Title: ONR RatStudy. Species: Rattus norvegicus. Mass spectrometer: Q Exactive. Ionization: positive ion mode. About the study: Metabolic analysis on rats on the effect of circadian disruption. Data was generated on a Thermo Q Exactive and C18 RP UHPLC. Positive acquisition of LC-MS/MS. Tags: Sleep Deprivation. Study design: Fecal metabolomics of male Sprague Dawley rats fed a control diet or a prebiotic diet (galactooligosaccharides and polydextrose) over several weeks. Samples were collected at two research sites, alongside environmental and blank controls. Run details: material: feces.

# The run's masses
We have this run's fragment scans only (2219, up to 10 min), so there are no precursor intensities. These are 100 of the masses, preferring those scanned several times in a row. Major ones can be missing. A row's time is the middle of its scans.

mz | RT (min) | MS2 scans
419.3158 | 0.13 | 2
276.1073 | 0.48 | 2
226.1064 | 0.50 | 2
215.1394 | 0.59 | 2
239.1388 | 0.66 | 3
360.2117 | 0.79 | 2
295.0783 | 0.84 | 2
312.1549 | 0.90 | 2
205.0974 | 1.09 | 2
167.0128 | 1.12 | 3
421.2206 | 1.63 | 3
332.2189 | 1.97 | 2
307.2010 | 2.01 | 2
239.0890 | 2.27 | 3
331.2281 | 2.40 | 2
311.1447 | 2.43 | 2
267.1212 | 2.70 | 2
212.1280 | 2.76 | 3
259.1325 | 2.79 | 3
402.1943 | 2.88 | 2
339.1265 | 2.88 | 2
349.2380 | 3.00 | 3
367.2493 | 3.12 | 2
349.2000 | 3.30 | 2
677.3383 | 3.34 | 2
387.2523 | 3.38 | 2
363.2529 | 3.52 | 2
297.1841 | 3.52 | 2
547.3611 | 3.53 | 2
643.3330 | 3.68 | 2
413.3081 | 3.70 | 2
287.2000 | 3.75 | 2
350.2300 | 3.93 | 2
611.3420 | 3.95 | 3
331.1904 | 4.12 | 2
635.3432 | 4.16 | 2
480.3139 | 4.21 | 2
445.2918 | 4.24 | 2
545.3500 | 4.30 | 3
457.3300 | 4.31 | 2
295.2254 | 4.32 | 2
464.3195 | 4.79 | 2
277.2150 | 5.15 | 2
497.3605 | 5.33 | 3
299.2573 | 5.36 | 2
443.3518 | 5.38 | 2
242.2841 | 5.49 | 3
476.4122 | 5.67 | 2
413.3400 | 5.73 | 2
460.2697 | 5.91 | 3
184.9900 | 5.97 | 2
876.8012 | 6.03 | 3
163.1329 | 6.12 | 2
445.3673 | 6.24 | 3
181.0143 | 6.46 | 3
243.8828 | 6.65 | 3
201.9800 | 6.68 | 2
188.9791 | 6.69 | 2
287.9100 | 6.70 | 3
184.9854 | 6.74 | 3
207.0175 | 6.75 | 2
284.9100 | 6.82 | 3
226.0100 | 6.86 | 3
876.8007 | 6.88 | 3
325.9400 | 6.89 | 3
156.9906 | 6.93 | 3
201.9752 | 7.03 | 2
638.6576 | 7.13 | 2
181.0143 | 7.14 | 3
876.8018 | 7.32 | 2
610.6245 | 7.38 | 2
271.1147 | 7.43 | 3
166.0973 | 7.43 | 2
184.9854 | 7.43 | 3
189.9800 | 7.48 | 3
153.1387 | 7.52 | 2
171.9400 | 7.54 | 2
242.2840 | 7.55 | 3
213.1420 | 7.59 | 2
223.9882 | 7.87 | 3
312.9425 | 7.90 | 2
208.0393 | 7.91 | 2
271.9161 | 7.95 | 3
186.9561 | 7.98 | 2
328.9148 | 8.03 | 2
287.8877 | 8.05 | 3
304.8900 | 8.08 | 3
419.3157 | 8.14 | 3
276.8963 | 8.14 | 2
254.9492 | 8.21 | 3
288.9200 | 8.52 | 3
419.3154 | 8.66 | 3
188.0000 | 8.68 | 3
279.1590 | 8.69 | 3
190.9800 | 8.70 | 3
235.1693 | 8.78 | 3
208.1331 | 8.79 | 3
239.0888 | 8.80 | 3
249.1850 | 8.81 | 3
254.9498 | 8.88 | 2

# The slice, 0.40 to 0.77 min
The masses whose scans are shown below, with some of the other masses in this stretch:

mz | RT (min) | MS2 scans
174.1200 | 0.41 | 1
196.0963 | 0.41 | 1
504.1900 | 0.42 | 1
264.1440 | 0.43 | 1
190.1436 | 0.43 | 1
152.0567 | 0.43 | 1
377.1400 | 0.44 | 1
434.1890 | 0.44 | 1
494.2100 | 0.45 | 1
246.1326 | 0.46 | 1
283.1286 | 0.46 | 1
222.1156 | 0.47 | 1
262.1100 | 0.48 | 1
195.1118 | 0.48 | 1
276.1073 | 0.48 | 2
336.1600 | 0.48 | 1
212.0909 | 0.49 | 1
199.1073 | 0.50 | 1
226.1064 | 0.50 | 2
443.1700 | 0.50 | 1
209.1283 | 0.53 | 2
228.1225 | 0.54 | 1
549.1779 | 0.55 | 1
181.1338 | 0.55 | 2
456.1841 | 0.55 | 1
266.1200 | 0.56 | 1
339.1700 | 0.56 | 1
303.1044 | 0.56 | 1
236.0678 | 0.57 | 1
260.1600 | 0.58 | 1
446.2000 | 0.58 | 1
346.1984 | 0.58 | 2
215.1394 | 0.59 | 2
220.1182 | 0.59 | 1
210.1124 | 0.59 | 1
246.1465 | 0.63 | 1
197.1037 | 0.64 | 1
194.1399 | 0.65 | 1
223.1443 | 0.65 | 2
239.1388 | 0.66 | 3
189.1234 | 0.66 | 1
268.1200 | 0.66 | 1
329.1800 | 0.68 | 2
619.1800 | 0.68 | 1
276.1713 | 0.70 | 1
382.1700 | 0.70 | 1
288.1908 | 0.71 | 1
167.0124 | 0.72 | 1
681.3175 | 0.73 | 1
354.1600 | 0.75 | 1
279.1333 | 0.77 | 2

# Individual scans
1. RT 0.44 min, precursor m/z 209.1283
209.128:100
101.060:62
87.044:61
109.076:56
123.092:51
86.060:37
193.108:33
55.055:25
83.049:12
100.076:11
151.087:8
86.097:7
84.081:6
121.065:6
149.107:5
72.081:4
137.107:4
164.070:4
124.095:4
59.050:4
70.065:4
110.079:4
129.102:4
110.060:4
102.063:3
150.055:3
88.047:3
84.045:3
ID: Ion formula C11H17N2O2+; adduct and structure open.
Assigned peaks:
  55.055 C4H7+
  59.050 C3H7O+
  70.065 C4H8N+
  72.081 C4H10N+
  83.049 C5H7O+
  84.045 C4H6NO+
  84.081 C5H10N+
  86.060 C4H8NO+
  86.097 C5H12N+
  87.044 C4H7O2+
  100.076 C5H10NO+
  101.060 C5H9O2+
  109.076 C6H9N2+
  110.060 C6H8NO+
  121.065 C8H9O+
  123.092 C7H11N2+
  129.102 C6H13N2O+
  137.107 C8H13N2+
  149.107 C9H13N2+
  150.055 C8H8NO2+
  151.087 C8H11N2O+
  164.070 C9H10NO2+
  209.128 precursor

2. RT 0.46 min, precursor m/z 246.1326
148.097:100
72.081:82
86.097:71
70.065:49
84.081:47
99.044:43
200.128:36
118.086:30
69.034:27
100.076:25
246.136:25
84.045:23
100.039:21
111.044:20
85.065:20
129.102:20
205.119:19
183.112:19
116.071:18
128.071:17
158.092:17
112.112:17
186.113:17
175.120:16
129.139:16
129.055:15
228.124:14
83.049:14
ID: Best ion formula, uncertain: C11H20NO5+.
Assigned peaks:
  69.034 C4H5O+
  70.065 C4H8N+
  72.081 C4H10N+
  83.049 C5H7O+
  84.045 C4H6NO+
  84.081 C5H10N+
  85.065 C5H9O+
  86.097 C5H12N+
  99.044 C5H7O2+
  100.039 C4H6NO2+
  100.076 C5H10NO+
  111.044 C6H7O2+
  112.112 C7H14N+
  116.071 C5H10NO2+
  118.086 C5H12NO2+
  128.071 C6H10NO2+
  129.055 C6H9O3+
  148.097 C6H14NO3+
  186.113 C9H16NO3+
  200.128 C10H18NO3+
  228.124 C11H18NO4+
  246.136 precursor

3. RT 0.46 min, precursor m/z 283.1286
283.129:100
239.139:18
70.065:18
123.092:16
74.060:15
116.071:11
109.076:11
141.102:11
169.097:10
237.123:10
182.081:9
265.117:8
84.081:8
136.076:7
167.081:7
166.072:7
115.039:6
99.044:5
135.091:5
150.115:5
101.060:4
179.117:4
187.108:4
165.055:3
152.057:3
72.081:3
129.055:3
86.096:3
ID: Likely formula C13H18N2O5 ([M+H]+, ion C13H19N2O5+). Likely class: Carboxylic acids and derivatives.
Assigned peaks:
  70.065 C4H8N+
  72.081 C4H10N+
  74.060 C3H8NO+
  84.081 C5H10N+
  86.096 C5H12N+
  99.044 C5H7O2+
  101.060 C5H9O2+
  109.076 C6H9N2+
  115.039 C5H7O3+
  116.071 C5H10NO2+
  123.092 C7H11N2+
  129.055 C6H9O3+
  135.091 C8H11N2+
  136.076 C8H10NO+
  141.102 C7H13N2O+
  150.115 C9H14N2+•
  165.055 C9H9O3+
  167.081 C8H11N2O2+
  169.097 C8H13N2O2+
  179.117 C10H15N2O+
  182.081 C9H12NO3+
  187.108 C8H15N2O3+
  237.123 C12H17N2O3+
  239.139 C12H19N2O3+
  265.117 C13H17N2O4+
  283.129 precursor
Structure candidates for C13H18N2O5 [M+H]+, most likely first:
  Thr-Tyr, CC(O)C(N)C(=O)NC(Cc1ccc(O)cc1)C(=O)O (28%)
  something else (72%)

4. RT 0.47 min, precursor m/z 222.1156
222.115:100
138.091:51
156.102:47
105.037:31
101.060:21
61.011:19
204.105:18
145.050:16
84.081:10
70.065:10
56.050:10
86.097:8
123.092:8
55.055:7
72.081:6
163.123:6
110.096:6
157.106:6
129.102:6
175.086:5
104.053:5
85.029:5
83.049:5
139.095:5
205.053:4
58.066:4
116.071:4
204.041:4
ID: Likely formula C9H19NO3S ([M+H]+, ion C9H20NO3S+).
Assigned peaks:
  55.055 C4H7+
  56.050 C3H6N+
  58.066 C3H8N+
  61.011 C2H5S+
  70.065 C4H8N+
  72.081 C4H10N+
  83.049 C5H7O+
  84.081 C5H10N+
  85.029 C4H5O2+
  86.097 C5H12N+
  101.060 C5H9O2+
  104.053 C4H10NS+
  105.037 C4H9OS+
  110.096 C7H12N+
  116.071 C5H10NO2+
  138.091 C8H12NO+
  156.102 C8H14NO2+
  204.105 C9H18NO2S+
  222.115 precursor

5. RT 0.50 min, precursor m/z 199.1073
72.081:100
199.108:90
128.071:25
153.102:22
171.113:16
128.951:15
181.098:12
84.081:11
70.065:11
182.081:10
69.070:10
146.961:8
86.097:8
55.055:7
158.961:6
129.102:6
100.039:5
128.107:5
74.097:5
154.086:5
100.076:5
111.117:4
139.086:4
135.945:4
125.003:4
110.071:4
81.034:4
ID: Ion formula C9H15N2O3+; adduct and structure open.
Assigned peaks:
  55.055 C4H7+
  69.070 C5H9+
  70.065 C4H8N+
  72.081 C4H10N+
  74.097 C4H12N+
  81.034 C5H5O+
  84.081 C5H10N+
  86.097 C5H12N+
  100.039 C4H6NO2+
  100.076 C5H10NO+
  111.117 C8H15+
  128.071 C6H10NO2+
  128.107 C7H14NO+
  129.102 C6H13N2O+
  139.086 C7H11N2O+
  153.102 C8H13N2O+
  154.086 C8H12NO2+
  171.113 C8H15N2O2+
  181.098 C9H13N2O2+
  182.081 C9H12NO3+
  199.108 precursor

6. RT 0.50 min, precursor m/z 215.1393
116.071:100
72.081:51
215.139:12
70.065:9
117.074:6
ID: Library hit: Valylproline; C10H18N2O3; [M+H]+; CC(C)C(N)C(=O)N1CCCC1C(=O)O.
Assigned peaks:
  70.065 C4H8N+ pyrrolinium (proline/pyrrolidine immonium)
  72.081 C4H10N+ valine immonium
  116.071 C5H10NO2+ (*N1CCCC1C(=O)O)
  215.139 precursor

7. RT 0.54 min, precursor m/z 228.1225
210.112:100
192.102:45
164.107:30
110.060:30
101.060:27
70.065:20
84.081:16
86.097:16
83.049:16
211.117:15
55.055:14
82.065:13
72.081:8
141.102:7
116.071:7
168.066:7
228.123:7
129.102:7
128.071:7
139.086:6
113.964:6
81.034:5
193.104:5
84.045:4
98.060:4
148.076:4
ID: Ion formula C11H18NO4+; adduct and structure open.
Assigned peaks:
  55.055 C4H7+
  70.065 C4H8N+
  72.081 C4H10N+
  81.034 C5H5O+
  82.065 C5H8N+
  83.049 C5H7O+
  84.045 C4H6NO+
  84.081 C5H10N+
  86.097 C5H12N+
  98.060 C5H8NO+
  101.060 C5H9O2+
  110.060 C6H8NO+
  116.071 C5H10NO2+
  128.071 C6H10NO2+
  148.076 C9H10NO+
  164.107 C10H14NO+
  168.066 C8H10NO3+
  192.102 C11H14NO2+
  210.112 C11H16NO3+
  228.123 precursor

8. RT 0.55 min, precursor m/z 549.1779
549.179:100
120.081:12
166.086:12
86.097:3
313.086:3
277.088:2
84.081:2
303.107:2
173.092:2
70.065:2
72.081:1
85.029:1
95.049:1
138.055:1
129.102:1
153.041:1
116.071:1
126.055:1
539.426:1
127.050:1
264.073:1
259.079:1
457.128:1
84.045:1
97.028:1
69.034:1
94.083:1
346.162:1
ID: Fragments with one fitting formula: 173.092 C7H13N2O3+, 138.055 C7H8NO2+, 127.050 C5H7N2O2+, 120.081 C8H10N+, 116.071 C5H10NO2+, 86.097 C5H12N+, 85.029 C4H5O2+, 84.081 C5H10N+, 84.045 C4H6NO+, 72.081 C4H10N+, 70.065 C4H8N+, 69.034 C4H5O+. Tentative formulas, best first: C19H29N6O13+ 0.08. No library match.

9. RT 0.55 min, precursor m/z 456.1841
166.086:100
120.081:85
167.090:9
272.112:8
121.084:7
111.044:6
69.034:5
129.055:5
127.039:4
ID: Likely formula C21H29NO10 ([M+H]+, ion C21H30NO10+).
Assigned peaks:
  69.034 C4H5O+
  111.044 C6H7O2+
  120.081 C8H10N+
  127.039 C6H7O3+
  129.055 C6H9O3+
  166.086 C9H12NO2+
  272.112 C12H18NO6+

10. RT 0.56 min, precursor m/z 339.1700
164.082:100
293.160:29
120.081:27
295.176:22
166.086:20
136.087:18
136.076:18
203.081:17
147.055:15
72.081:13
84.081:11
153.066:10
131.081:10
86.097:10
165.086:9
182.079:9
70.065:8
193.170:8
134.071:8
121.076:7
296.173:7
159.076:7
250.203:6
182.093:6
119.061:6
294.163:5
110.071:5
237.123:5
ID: Fragments with one fitting formula: 159.076 C6H11N2O3+, 131.081 C5H11N2O2+, 121.076 C7H9N2+, 120.081 C8H10N+, 119.061 C7H7N2+, 86.097 C5H12N+, 84.081 C5H10N+, 72.081 C4H10N+, 70.065 C4H8N+. Formula: undetermined. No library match.

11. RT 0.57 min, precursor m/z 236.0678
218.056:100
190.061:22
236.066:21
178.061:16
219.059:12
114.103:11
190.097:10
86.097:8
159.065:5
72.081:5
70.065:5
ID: Likely formula C10H9N3O4 ([M+H]+, ion C10H10N3O4+).
Assigned peaks:
  178.061 C8H8N3O2+
  190.061 C9H8N3O2+
  218.056 C10H8N3O3+
  236.066 precursor

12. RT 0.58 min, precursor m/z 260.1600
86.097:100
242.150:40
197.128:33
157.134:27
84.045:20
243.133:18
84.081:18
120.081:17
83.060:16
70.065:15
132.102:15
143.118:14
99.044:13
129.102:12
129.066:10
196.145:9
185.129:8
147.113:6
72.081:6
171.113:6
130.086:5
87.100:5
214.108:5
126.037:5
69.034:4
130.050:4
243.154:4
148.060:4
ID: Likely formula C11H21N3O4 ([M+H]+, ion C11H22N3O4+).
Assigned peaks:
  69.034 C4H5O+
  70.065 C4H8N+
  72.081 C4H10N+
  83.060 C4H7N2+
  84.045 C4H6NO+
  84.081 C5H10N+
  86.097 C5H12N+
  99.044 C5H7O2+
  120.081 C8H10N+
  129.066 C5H9N2O2+
  129.102 C6H13N2O+
  130.050 C5H8NO3+
  130.086 C6H12NO2+
  132.102 C6H14NO2+
  143.118 C7H15N2O+
  147.113 C6H15N2O2+
  148.060 C5H10NO4+
  157.134 C8H17N2O+
  171.113 C8H15N2O2+
  185.129 C9H17N2O2+
  196.145 C10H18N3O+
  197.128 C10H17N2O2+
  214.108 C10H16NO4+
  242.150 C11H20N3O3+
  243.133 C11H19N2O4+

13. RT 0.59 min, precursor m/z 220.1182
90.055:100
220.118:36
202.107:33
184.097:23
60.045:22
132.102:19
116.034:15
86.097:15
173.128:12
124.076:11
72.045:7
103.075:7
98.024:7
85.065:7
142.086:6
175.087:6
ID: Level 3: C9H17NO5 | [M+H]+ | pantothenic acid or isomer | CC(C)(CO)C(O)C(=O)NCCC(=O)O.
Assigned peaks:
  72.045 C3H6NO+
  85.065 C5H9O+
  86.097 C5H12N+
  90.055 C3H8NO2+
  98.024 C4H4NO2+
  103.075 C5H11O2+
  116.034 C4H6NO3+
  124.076 C7H10NO+
  142.086 C7H12NO2+
  184.097 C9H14NO3+
  202.107 C9H16NO4+
  220.118 precursor

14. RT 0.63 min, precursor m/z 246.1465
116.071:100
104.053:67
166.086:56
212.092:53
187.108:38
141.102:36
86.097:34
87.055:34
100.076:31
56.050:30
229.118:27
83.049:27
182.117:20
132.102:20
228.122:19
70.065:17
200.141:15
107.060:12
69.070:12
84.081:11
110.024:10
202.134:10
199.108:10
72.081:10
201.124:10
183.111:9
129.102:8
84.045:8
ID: Likely formula C10H19N3O4 ([M+H]+, ion C10H20N3O4+).
Assigned peaks:
  56.050 C3H6N+
  69.070 C5H9+
  70.065 C4H8N+
  72.081 C4H10N+
  83.049 C5H7O+
  84.045 C4H6NO+
  84.081 C5H10N+
  86.097 C5H12N+
  87.055 C3H7N2O+
  100.076 C5H10NO+
  107.060 C6H7N2+
  110.024 C5H4NO2+
  116.071 C5H10NO2+
  129.102 C6H13N2O+
  132.102 C6H14NO2+
  141.102 C7H13N2O+
  166.086 C9H12NO2+
  187.108 C8H15N2O3+
  199.108 C9H15N2O3+
  201.124 C9H17N2O3+
  229.118 C10H17N2O4+
Structure candidates for C10H19N3O4 [M+H]+, most likely first:
  Asparaginyl-Isoleucine, CCC(C)C(NC(=O)C(N)CC(N)=O)C(=O)O (7%)
  Asn-Leu, CC(C)CC(NC(=O)C(N)CC(N)=O)C(=O)O (5%)
  something else (88%)

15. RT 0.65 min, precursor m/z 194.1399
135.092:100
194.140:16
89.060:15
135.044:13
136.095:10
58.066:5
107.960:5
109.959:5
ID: Likely formula C9H15N5 ([M+H]+, ion C9H16N5+).
Assigned peaks:
  58.066 C3H8N+
  135.092 C8H11N2+
  194.140 precursor

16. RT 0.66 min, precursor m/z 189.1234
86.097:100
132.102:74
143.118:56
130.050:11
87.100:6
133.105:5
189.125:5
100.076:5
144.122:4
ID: Likely formula C8H16N2O3 ([M+H]+, ion C8H17N2O3+).
Assigned peaks:
  86.097 C5H12N+
  100.076 C5H10NO+
  130.050 C5H8NO3+
  132.102 C6H14NO2+
  143.118 C7H15N2O+
  189.125 precursor
Structure candidates for C8H16N2O3 [M+H]+, most likely first:
  Gly-Ile, CCC(C)C(NC(=O)CN)C(=O)O (15%)
  Gly-Leu, CC(C)CC(NC(=O)CN)C(=O)O (12%)
  something else (73%)

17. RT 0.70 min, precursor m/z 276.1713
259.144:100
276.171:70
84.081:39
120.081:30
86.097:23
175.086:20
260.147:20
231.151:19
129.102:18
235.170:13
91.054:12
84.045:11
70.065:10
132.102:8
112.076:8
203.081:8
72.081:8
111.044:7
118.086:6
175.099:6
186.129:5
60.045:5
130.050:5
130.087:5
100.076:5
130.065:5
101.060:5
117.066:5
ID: Ion formula C15H22N3O2+; adduct and structure open.
Assigned peaks:
  60.045 C2H6NO+
  70.065 C4H8N+
  72.081 C4H10N+
  84.045 C4H6NO+
  84.081 C5H10N+
  86.097 C5H12N+
  91.054 C7H7+
  100.076 C5H10NO+
  101.060 C5H9O2+
  111.044 C6H7O2+
  112.076 C6H10NO+
  117.066 C4H9N2O2+
  118.086 C5H12NO2+
  120.081 C8H10N+
  129.102 C6H13N2O+
  130.065 C9H8N+
  130.087 C6H12NO2+
  132.102 C6H14NO2+
  175.086 C10H11N2O+
  186.129 C13H16N+
  203.081 C11H11N2O2+
  259.144 C15H19N2O2+
  276.171 precursor
Structure candidates for C15H21N3O2 [M+H]+, most likely first:
  3-(4-aminobutyl)-6-benzylpiperazine-2,5-dione, NCCCCC1NC(=O)C(Cc2ccccc2)NC1=O (41%)
  something else (59%)

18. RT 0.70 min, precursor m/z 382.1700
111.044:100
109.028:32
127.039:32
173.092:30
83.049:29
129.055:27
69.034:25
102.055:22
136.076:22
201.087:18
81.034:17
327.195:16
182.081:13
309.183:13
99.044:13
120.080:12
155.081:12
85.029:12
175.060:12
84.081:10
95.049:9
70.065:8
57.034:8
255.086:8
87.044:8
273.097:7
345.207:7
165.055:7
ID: Ion formula C15H28NO10+; adduct and structure open.
Assigned peaks:
  57.034 C3H5O+
  69.034 C4H5O+
  81.034 C5H5O+
  83.049 C5H7O+
  85.029 C4H5O2+
  87.044 C4H7O2+
  95.049 C6H7O+
  99.044 C5H7O2+
  109.028 C6H5O2+
  111.044 C6H7O2+
  127.039 C6H7O3+
  129.055 C6H9O3+
  165.055 C9H9O3+
  175.060 C7H11O5+
  182.081 C9H12NO3+
  255.086 C12H15O6+
  273.097 C12H17O7+

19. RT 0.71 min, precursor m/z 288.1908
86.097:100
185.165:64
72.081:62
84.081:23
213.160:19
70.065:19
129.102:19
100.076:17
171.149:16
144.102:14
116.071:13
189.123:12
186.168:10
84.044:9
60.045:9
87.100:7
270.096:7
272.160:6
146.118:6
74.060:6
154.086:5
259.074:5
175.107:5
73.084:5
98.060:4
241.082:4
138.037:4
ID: Likely formula C13H25N3O4 ([M+H]+, ion C13H26N3O4+).
Assigned peaks:
  60.045 C2H6NO+
  70.065 C4H8N+
  72.081 C4H10N+
  74.060 C3H8NO+
  84.044 C4H6NO+
  84.081 C5H10N+
  86.097 C5H12N+
  98.060 C5H8NO+
  100.076 C5H10NO+
  116.071 C5H10NO2+
  129.102 C6H13N2O+
  144.102 C7H14NO2+
  146.118 C7H16NO2+
  154.086 C8H12NO2+
  171.149 C9H19N2O+
  175.107 C7H15N2O3+
  185.165 C10H21N2O+
  189.123 C8H17N2O3+
  213.160 C11H21N2O2+
  272.160 C12H22N3O4+
Structure candidates for C13H25N3O4 [M+H]+, most likely first:
  Ile-Val-Gly, CCC(C)C(N)C(=O)NC(C(=O)NCC(=O)O)C(C)C (43%)
  Val-Ile-Gly, CCC(C)C(NC(=O)C(N)C(C)C)C(=O)NCC(=O)O (4%)
  something else (53%)

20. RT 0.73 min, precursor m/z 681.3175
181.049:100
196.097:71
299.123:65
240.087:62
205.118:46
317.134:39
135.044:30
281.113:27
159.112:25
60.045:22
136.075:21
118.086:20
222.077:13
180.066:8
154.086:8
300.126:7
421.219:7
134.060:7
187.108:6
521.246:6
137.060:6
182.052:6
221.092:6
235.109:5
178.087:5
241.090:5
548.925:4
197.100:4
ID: Fragments with one fitting formula: 118.086 C5H12NO2+, 60.045 C2H6NO+. Formula: undetermined. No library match.

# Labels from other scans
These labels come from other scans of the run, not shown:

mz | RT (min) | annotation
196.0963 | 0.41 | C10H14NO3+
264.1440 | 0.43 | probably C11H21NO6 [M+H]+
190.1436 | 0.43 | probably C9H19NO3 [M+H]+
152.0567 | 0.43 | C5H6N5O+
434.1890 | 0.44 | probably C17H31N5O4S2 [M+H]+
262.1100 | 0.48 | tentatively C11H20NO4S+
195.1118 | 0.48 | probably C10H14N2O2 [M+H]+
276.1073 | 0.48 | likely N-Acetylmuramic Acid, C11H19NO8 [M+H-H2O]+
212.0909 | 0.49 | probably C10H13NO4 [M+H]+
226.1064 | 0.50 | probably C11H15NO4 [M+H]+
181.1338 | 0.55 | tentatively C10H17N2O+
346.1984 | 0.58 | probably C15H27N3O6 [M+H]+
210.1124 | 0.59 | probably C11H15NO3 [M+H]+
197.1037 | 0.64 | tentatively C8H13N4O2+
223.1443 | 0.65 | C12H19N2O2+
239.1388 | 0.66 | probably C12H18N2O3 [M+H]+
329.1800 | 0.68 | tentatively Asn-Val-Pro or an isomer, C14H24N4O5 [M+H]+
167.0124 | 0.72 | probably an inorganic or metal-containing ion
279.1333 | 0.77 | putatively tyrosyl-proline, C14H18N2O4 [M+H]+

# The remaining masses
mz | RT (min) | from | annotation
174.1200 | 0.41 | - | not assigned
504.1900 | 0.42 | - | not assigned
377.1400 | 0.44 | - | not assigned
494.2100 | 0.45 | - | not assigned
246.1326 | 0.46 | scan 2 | tentatively C11H20NO5+
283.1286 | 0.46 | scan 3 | probably C13H18N2O5 [M+H]+
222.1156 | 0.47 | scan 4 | probably C9H19NO3S [M+H]+
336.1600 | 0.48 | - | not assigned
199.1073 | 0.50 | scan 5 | C9H15N2O3+
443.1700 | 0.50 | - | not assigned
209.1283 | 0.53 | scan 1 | C11H17N2O2+
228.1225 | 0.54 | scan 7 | C11H18NO4+
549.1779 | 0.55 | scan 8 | not assigned
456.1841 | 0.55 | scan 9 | probably C21H29NO10 [M+H]+
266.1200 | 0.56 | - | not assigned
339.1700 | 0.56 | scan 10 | not assigned
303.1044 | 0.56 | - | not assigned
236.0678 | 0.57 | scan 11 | probably C10H9N3O4 [M+H]+
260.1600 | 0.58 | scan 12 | probably C11H21N3O4 [M+H]+
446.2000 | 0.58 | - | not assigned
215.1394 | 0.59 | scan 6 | putatively Valylproline, C10H18N2O3 [M+H]+
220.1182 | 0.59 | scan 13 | tentatively pantothenic acid or an isomer, C9H17NO5 [M+H]+
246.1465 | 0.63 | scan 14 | probably C10H19N3O4 [M+H]+
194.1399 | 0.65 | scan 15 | probably C9H15N5 [M+H]+
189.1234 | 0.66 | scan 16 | probably C8H16N2O3 [M+H]+
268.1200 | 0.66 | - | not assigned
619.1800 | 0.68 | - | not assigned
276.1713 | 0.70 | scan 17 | C15H22N3O2+
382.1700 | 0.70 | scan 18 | C15H28NO10+
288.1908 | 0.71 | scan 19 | probably C13H25N3O4 [M+H]+
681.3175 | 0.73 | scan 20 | not assigned
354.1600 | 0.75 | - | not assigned